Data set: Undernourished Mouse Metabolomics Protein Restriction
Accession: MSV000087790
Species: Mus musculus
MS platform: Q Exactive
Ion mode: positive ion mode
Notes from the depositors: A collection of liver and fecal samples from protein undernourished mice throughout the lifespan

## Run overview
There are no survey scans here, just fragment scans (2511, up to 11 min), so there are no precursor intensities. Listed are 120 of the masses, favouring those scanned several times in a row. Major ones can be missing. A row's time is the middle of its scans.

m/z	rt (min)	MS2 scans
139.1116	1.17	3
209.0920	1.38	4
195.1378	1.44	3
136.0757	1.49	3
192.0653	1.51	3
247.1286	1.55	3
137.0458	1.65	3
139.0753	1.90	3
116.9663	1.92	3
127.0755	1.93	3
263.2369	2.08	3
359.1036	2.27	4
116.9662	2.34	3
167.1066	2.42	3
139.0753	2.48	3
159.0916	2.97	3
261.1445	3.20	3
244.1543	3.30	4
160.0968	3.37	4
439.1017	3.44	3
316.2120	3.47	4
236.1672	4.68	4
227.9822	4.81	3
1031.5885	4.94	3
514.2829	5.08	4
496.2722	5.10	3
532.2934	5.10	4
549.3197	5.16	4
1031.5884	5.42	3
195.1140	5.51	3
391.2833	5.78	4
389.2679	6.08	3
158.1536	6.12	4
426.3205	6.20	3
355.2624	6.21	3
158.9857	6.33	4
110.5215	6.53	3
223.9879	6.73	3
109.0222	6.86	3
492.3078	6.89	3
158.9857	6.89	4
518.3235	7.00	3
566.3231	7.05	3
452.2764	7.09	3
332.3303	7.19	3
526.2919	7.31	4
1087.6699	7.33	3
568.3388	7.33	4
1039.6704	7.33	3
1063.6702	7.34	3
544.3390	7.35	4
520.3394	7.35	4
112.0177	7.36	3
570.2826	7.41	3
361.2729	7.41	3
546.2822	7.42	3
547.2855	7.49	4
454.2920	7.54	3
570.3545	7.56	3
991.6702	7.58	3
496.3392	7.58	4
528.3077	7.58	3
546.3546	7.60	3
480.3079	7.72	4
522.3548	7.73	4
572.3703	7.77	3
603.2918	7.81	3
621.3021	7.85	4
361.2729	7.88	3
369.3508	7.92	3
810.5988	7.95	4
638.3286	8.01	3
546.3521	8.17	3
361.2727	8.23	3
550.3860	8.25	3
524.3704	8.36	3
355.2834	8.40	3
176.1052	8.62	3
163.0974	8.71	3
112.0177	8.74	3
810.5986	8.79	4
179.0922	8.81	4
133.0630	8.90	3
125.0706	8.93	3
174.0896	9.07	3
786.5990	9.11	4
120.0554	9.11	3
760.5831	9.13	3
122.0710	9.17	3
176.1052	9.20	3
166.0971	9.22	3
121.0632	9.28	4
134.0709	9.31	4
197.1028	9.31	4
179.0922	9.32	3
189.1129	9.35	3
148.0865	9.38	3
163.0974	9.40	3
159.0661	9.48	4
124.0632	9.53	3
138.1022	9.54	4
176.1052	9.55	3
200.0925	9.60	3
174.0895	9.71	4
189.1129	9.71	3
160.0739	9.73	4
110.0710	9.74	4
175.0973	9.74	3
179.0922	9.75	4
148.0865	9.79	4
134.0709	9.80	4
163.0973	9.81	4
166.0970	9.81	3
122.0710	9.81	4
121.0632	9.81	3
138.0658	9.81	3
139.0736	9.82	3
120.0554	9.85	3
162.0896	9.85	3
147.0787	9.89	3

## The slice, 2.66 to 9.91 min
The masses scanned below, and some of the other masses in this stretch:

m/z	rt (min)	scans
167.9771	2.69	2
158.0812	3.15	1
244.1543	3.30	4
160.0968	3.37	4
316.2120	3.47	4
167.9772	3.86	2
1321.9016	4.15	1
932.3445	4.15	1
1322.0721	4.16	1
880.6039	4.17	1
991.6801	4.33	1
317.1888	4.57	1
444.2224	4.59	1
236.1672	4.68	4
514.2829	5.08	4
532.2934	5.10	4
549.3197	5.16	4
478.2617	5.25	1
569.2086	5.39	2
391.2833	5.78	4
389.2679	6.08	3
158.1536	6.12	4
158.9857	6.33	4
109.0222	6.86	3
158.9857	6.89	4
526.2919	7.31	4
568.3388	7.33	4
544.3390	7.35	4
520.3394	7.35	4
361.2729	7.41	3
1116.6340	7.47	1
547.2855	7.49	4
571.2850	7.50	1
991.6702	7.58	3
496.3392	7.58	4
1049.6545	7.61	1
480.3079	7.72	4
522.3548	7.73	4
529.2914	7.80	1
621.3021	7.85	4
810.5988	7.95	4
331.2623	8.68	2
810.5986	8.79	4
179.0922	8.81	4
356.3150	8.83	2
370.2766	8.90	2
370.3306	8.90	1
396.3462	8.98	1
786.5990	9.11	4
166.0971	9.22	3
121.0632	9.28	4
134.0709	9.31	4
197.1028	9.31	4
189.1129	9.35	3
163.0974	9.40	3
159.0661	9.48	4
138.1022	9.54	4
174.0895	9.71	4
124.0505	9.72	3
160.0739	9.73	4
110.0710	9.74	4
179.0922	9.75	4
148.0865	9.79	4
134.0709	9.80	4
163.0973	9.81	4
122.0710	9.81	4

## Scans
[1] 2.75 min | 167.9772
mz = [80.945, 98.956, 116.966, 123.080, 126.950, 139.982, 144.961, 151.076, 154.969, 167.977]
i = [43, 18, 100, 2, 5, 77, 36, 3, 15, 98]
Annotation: Likely inorganic or metal-containing ion.

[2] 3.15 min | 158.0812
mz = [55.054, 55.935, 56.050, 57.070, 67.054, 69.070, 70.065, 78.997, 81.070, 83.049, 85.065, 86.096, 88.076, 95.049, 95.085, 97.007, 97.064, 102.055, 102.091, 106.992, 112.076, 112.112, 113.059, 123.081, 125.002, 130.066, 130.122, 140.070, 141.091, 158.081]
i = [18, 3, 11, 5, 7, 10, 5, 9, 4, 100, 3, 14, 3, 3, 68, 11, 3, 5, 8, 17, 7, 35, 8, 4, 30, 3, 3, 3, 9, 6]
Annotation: Ion formula C7H12NO3+; adduct and structure open.

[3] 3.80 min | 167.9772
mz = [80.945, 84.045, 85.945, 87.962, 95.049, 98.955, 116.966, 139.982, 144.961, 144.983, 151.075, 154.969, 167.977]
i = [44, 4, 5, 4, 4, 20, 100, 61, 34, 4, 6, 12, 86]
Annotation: Likely inorganic or metal-containing ion.

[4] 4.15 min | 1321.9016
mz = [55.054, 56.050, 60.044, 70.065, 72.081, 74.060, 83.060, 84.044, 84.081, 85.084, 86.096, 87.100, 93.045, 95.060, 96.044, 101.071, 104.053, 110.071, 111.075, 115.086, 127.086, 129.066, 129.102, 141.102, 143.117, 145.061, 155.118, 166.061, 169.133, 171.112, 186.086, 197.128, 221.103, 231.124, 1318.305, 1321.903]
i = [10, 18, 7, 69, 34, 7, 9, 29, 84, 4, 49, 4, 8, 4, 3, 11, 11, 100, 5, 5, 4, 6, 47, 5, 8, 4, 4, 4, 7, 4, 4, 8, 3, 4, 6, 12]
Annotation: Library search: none. No formula scored well. By mass alone: 169.133 C9H17N2O+, 143.117 C7H15N2O+, 129.102 C6H13N2O+, 129.066 C5H9N2O2+, 110.071 C5H8N3+, 101.071 C4H9N2O+, 93.045 C5H5N2+, 86.096 C5H12N+, 84.081 C5H10N+, 84.044 C4H6NO+, 83.060 C4H7N2+, 74.060 C3H8NO+, 72.081 C4H10N+, 70.065 C4H8N+, 60.044 C2H6NO+, 56.050 C3H6N+, 55.054 C4H7+.

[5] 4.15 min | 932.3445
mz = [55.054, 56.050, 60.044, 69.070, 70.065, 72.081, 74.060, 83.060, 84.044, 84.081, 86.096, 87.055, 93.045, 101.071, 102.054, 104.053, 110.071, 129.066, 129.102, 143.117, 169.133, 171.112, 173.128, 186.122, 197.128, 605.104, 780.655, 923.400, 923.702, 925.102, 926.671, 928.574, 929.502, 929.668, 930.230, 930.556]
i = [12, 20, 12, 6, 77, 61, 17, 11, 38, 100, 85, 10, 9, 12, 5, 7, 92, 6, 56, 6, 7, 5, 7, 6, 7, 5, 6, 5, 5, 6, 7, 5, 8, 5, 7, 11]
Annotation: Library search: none. No formula scored well. By mass alone: 173.128 C8H17N2O2+, 171.112 C8H15N2O2+, 169.133 C9H17N2O+, 143.117 C7H15N2O+, 129.102 C6H13N2O+, 129.066 C5H9N2O2+, 110.071 C5H8N3+, 101.071 C4H9N2O+, 93.045 C5H5N2+, 87.055 C3H7N2O+, 86.096 C5H12N+, 84.081 C5H10N+, 84.044 C4H6NO+, 83.060 C4H7N2+, 74.060 C3H8NO+, 72.081 C4H10N+, 70.065 C4H8N+, 69.070 C5H9+, 60.044 C2H6NO+, 56.050 C3H6N+, 55.054 C4H7+.

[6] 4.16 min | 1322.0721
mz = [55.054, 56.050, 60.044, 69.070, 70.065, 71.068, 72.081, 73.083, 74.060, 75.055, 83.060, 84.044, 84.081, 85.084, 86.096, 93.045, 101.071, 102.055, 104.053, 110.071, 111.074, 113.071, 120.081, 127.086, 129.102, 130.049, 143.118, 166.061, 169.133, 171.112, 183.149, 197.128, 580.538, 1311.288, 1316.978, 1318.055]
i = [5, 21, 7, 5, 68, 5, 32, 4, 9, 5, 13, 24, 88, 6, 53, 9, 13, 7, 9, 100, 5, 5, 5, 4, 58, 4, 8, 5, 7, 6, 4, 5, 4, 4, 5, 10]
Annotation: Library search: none. No formula scored well. By mass alone: 171.112 C8H15N2O2+, 169.133 C9H17N2O+, 143.118 C7H15N2O+, 129.102 C6H13N2O+, 120.081 C8H10N+, 110.071 C5H8N3+, 102.055 C4H8NO2+, 101.071 C4H9N2O+, 93.045 C5H5N2+, 86.096 C5H12N+, 84.081 C5H10N+, 84.044 C4H6NO+, 83.060 C4H7N2+, 75.055 C2H7N2O+, 74.060 C3H8NO+, 72.081 C4H10N+, 70.065 C4H8N+, 69.070 C5H9+, 60.044 C2H6NO+, 56.050 C3H6N+.

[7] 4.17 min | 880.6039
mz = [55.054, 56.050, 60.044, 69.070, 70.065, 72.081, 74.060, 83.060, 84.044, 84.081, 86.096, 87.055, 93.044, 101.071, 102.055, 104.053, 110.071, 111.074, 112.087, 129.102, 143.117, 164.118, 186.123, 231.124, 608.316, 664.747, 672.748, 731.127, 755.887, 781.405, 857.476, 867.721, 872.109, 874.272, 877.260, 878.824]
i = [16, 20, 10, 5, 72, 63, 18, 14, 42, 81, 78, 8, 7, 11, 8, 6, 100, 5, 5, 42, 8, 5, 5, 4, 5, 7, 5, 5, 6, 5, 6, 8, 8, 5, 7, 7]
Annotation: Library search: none. No formula scored well. By mass alone: 143.117 C7H15N2O+, 129.102 C6H13N2O+, 110.071 C5H8N3+, 102.055 C4H8NO2+, 101.071 C4H9N2O+, 93.044 C5H5N2+, 87.055 C3H7N2O+, 86.096 C5H12N+, 84.081 C5H10N+, 84.044 C4H6NO+, 83.060 C4H7N2+, 74.060 C3H8NO+, 72.081 C4H10N+, 70.065 C4H8N+, 60.044 C2H6NO+, 56.050 C3H6N+, 55.054 C4H7+.

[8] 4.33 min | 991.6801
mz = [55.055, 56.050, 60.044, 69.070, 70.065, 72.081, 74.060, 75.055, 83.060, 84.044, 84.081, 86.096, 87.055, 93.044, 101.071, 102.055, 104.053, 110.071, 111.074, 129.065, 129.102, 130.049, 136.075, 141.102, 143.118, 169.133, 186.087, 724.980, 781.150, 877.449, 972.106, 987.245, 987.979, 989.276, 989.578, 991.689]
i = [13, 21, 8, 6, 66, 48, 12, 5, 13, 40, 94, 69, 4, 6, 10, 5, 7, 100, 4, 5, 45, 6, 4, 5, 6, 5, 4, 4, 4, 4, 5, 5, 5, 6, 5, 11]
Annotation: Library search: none. No formula scored well. By mass alone: 169.133 C9H17N2O+, 143.118 C7H15N2O+, 141.102 C7H13N2O+, 130.049 C5H8NO3+, 129.102 C6H13N2O+, 110.071 C5H8N3+, 102.055 C4H8NO2+, 101.071 C4H9N2O+, 93.044 C5H5N2+, 86.096 C5H12N+, 84.081 C5H10N+, 84.044 C4H6NO+, 83.060 C4H7N2+, 74.060 C3H8NO+, 72.081 C4H10N+, 70.065 C4H8N+, 69.070 C5H9+, 60.044 C2H6NO+, 56.050 C3H6N+, 55.055 C4H7+.

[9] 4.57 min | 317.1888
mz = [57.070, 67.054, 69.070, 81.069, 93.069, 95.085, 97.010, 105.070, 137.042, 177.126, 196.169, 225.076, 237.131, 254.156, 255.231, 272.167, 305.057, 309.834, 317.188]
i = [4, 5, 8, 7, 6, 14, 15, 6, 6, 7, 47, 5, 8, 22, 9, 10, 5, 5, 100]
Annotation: Ion formula probably C15H29N2O3S+. A better scan would help confirm this.
Fragment ions: m/z 57.070 C4H9+; m/z 67.054 C5H7+; m/z 69.070 C5H9+; m/z 81.069 C6H9+; m/z 93.069 C7H9+; m/z 95.085 C7H11+; m/z 97.010 C5H5S+; m/z 105.070 C8H9+; m/z 137.042 C8H9S+; m/z 177.126 C12H17O+; m/z 196.169 C12H22NO+; m/z 237.131 C14H21OS+; m/z 254.156 C14H24NOS+ loss of CH5NO2; m/z 272.167 C14H26NO2S+ loss of CH3NO; m/z 317.188 C15H29N2O3S+ precursor

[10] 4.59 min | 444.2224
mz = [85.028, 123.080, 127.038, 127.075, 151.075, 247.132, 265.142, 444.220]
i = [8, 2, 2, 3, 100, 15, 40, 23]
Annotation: Ion formula probably C21H34NO9+.
Fragment ions: m/z 85.028 C4H5O2+; m/z 151.075 C9H11O2+; m/z 247.132 C15H19O3+; m/z 265.142 C15H21O4+; m/z 444.220 C21H34NO9+ precursor
Possible structures for C21H30O9 [M+NH4]+ (probability): 0.14 gamma-CEHC Glc, Cc1c(OC2OC(CO)C(O)C(O)C2O)cc2c(c1C)OC(C)(CCC(=O)O)CC2; 0.86 other

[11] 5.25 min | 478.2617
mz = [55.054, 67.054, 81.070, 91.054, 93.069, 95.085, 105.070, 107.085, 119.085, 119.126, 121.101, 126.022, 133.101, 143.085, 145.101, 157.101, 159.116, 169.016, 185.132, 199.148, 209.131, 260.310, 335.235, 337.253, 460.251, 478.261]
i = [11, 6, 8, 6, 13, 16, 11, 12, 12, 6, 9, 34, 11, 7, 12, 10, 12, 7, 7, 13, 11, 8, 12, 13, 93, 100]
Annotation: Ion formula probably C26H40NO5S+.
Fragment ions: m/z 55.054 C4H7+; m/z 67.054 C5H7+; m/z 81.070 C6H9+; m/z 91.054 C7H7+; m/z 93.069 C7H9+; m/z 95.085 C7H11+; m/z 105.070 C8H9+; m/z 107.085 C8H11+; m/z 119.085 C9H11+; m/z 121.101 C9H13+; m/z 126.022 C2H8NO3S+; m/z 133.101 C10H13+; m/z 143.085 C11H11+; m/z 145.101 C11H13+; m/z 157.101 C12H13+; m/z 159.116 C12H15+; m/z 169.016 C4H9O5S+; m/z 185.132 C14H17+; m/z 199.148 C15H19+; m/z 209.131 C16H17+; m/z 335.235 C24H31O+; m/z 460.251 C26H38NO4S+ loss of H2O; m/z 478.261 C26H40NO5S+ precursor

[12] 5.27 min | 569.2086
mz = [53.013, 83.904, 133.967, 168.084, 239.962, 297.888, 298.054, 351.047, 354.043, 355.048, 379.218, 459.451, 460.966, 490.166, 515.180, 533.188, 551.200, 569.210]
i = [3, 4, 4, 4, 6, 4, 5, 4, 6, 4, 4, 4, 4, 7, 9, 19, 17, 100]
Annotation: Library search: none. No formula scored well. Losses from the precursor: 2 H2O to 533.188. By mass alone: 53.013 C2HN2+.

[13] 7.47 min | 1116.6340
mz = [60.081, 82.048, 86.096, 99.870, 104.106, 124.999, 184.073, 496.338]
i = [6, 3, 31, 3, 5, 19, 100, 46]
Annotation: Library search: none. No formula scored well. By mass alone: 86.096 C5H12N+, 60.081 C3H10N+.

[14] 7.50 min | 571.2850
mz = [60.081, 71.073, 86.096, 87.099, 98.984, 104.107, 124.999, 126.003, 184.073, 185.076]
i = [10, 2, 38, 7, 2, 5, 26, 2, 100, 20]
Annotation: Tentatively the lipid LPS 22:6 (C28H44NO9P, [M+H]+). What was isolated is the M+1 isotope of that ion.

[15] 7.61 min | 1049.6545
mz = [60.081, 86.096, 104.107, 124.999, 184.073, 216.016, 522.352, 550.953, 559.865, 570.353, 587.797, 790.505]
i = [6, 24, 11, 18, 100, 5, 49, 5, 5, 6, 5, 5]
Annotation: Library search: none. No formula scored well. By mass alone: 104.107 C5H14NO+, 86.096 C5H12N+, 60.081 C3H10N+.

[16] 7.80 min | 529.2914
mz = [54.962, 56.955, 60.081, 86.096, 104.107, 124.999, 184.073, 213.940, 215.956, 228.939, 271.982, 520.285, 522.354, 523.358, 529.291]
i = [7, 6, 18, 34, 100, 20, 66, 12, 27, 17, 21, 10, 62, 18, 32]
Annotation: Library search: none. No formula scored well. By mass alone: 104.107 C5H14NO+, 86.096 C5H12N+, 60.081 C3H10N+.

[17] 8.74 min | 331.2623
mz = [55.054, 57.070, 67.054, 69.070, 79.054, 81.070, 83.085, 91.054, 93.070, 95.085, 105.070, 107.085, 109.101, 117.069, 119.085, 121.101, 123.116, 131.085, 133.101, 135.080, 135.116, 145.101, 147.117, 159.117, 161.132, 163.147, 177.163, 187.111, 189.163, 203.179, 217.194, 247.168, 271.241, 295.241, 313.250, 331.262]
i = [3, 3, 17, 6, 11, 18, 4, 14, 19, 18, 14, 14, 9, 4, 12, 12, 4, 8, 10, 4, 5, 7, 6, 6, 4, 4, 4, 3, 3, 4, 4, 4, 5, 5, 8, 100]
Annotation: Ion formula C22H35O2+; adduct and structure open. Likely class: Fatty Acyls.
Fragment ions: m/z 55.054 C4H7+; m/z 57.070 C4H9+; m/z 67.054 C5H7+; m/z 69.070 C5H9+; m/z 79.054 C6H7+; m/z 81.070 C6H9+; m/z 83.085 C6H11+; m/z 91.054 C7H7+; m/z 93.070 C7H9+; m/z 95.085 C7H11+; m/z 105.070 C8H9+; m/z 107.085 C8H11+; m/z 109.101 C8H13+; m/z 117.069 C9H9+; m/z 119.085 C9H11+; m/z 121.101 C9H13+; m/z 123.116 C9H15+; m/z 131.085 C10H11+; m/z 133.101 C10H13+; m/z 135.080 C9H11O+; m/z 135.116 C10H15+; m/z 145.101 C11H13+; m/z 147.117 C11H15+; m/z 159.117 C12H15+; m/z 161.132 C12H17+; m/z 163.147 C12H19+; m/z 177.163 C13H21+; m/z 187.111 C13H15O+; m/z 189.163 C14H21+; m/z 203.179 C15H23+; m/z 217.194 C16H25+; m/z 247.168 C16H23O2+ loss of C6H12; m/z 271.241 C20H31+ loss of C2H4O2; m/z 295.241 C22H31+ loss of 2 H2O; m/z 331.262 C22H35O2+ precursor

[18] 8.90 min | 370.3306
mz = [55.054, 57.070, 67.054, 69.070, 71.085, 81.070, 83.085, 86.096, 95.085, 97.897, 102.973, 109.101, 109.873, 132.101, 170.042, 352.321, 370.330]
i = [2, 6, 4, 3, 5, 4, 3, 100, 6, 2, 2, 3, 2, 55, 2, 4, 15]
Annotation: Likely formula C22H43NO3 ([M+H]+, ion C22H44NO3+). Likely class: Carboxylic acids and derivatives.
Fragment ions: m/z 57.070 C4H9+; m/z 71.085 C5H11+; m/z 81.070 C6H9+; m/z 86.096 C5H12N+; m/z 95.085 C7H11+; m/z 132.101 C6H14NO2+; m/z 370.330 C22H44NO3+ precursor

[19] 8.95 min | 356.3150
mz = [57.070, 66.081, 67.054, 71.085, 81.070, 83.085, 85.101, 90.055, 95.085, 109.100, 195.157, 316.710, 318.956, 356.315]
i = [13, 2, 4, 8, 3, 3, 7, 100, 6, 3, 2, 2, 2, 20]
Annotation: Likely formula C21H41NO3 ([M+H]+, ion C21H42NO3+). Likely class: Carboxylic acids and derivatives.
Fragment ions: m/z 57.070 C4H9+; m/z 67.054 C5H7+; m/z 71.085 C5H11+; m/z 85.101 C6H13+; m/z 90.055 C3H8NO2+; m/z 95.085 C7H11+; m/z 356.315 C21H42NO3+ precursor
Possible structures for C21H41NO3 [M+H]+ (probability): 0.27 N-Stearoyl alanine, CCCCCCCCCCCCCCCCCC(=O)NC(C)C(=O)O; 0.16 2-[methyl(octadecanoyl)amino]acetic acid, CCCCCCCCCCCCCCCCCC(=O)N(C)CC(=O)O; 0.57 other

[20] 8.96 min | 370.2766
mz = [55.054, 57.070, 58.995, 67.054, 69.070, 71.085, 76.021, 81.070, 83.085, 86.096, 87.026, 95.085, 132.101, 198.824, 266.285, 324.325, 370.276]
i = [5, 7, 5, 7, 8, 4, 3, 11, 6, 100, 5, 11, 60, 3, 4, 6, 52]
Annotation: Ion formula probably C21H40NO2S+. This ion alone may not settle the call.
Fragment ions: m/z 55.054 C4H7+; m/z 57.070 C4H9+; m/z 58.995 C2H3S+; m/z 67.054 C5H7+; m/z 69.070 C5H9+; m/z 71.085 C5H11+; m/z 81.070 C6H9+; m/z 83.085 C6H11+; m/z 86.096 C5H12N+; m/z 87.026 C4H7S+; m/z 95.085 C7H11+; m/z 132.101 C6H14NO2+; m/z 370.276 C21H40NO2S+ precursor

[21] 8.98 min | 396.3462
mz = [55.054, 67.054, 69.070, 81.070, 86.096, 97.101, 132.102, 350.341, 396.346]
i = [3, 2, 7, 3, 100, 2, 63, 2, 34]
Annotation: Likely formula C24H45NO3 ([M+H]+, ion C24H46NO3+). Likely class: Carboxylic acids and derivatives.
Fragment ions: m/z 69.070 C5H9+; m/z 86.096 C5H12N+; m/z 132.102 C6H14NO2+; m/z 396.346 C24H46NO3+ precursor

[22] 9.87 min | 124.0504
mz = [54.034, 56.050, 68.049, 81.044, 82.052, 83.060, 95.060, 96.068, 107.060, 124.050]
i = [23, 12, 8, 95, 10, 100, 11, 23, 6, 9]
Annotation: Ion formula C5H6N3O+; adduct and structure open. Likely class: Diazines.
Fragment ions: m/z 54.034 C3H4N+ loss of C2H2N2O; m/z 56.050 C3H6N+ loss of C2N2O; m/z 68.049 C4H6N+ loss of CN2O; m/z 81.044 C4H5N2+ loss of HNCO; m/z 124.050 C5H6N3O+ precursor

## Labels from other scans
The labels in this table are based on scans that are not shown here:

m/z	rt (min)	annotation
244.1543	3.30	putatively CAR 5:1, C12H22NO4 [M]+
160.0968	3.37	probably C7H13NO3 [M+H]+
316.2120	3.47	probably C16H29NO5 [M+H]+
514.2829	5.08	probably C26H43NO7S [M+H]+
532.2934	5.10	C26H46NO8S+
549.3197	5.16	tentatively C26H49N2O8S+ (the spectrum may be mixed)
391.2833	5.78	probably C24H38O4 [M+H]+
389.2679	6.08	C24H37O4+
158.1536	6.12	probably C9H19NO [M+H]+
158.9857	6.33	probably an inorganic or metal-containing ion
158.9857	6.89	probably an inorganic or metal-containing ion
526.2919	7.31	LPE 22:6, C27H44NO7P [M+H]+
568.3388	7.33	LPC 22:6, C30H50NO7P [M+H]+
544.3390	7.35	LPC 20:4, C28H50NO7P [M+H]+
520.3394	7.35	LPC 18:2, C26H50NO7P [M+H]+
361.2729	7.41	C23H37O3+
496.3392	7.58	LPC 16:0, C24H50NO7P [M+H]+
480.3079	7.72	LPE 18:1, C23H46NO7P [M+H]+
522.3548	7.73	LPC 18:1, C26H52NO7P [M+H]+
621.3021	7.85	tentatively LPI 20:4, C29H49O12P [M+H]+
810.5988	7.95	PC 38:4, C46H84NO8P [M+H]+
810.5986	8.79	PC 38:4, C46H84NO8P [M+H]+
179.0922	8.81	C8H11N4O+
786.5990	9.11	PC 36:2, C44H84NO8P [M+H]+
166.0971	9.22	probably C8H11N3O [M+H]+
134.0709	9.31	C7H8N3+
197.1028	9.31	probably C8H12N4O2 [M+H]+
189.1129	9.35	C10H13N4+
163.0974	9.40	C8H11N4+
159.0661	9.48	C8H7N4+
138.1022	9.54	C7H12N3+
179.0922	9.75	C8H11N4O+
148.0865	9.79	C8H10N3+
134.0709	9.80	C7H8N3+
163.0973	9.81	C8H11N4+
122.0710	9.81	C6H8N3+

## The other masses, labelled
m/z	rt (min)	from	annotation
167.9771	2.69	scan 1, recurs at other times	probably an inorganic or metal-containing ion (perhaps background, or a peak's tail)
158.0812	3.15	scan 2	probably C7H12NO3+
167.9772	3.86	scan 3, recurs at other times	probably an inorganic or metal-containing ion (perhaps background, or a peak's tail)
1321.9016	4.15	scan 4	unknown
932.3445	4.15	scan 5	unknown
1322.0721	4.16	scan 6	unknown
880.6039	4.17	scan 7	unknown
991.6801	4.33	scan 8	unknown
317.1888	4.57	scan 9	tentatively C15H29N2O3S+
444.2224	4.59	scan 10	tentatively C21H34NO9+
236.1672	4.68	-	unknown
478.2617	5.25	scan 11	tentatively C26H40NO5S+
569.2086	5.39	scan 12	unknown
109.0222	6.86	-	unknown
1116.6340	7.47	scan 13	unknown
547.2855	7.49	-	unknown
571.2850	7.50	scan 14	perhaps an isotope peak of C28H45NO9P+
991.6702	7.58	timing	probably [2M+H]+ of the molecule that gives 496.3392 (LPC 16:0)
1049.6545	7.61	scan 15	unknown
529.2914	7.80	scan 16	unknown
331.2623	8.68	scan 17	C22H35O2+
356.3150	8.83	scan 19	probably C21H41NO3 [M+H]+
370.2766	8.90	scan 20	tentatively C21H40NO2S+
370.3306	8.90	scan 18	probably C22H43NO3 [M+H]+
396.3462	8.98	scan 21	probably C24H45NO3 [M+H]+
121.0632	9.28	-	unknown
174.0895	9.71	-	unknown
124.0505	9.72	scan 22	C5H6N3O+
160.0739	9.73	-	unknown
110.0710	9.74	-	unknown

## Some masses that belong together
- At 7.58 min, 2 masses probably come from one molecule, LPC 16:0 (C24H50NO7P): 496.3392 [M+H]+ and 991.6702 [2M+H]+.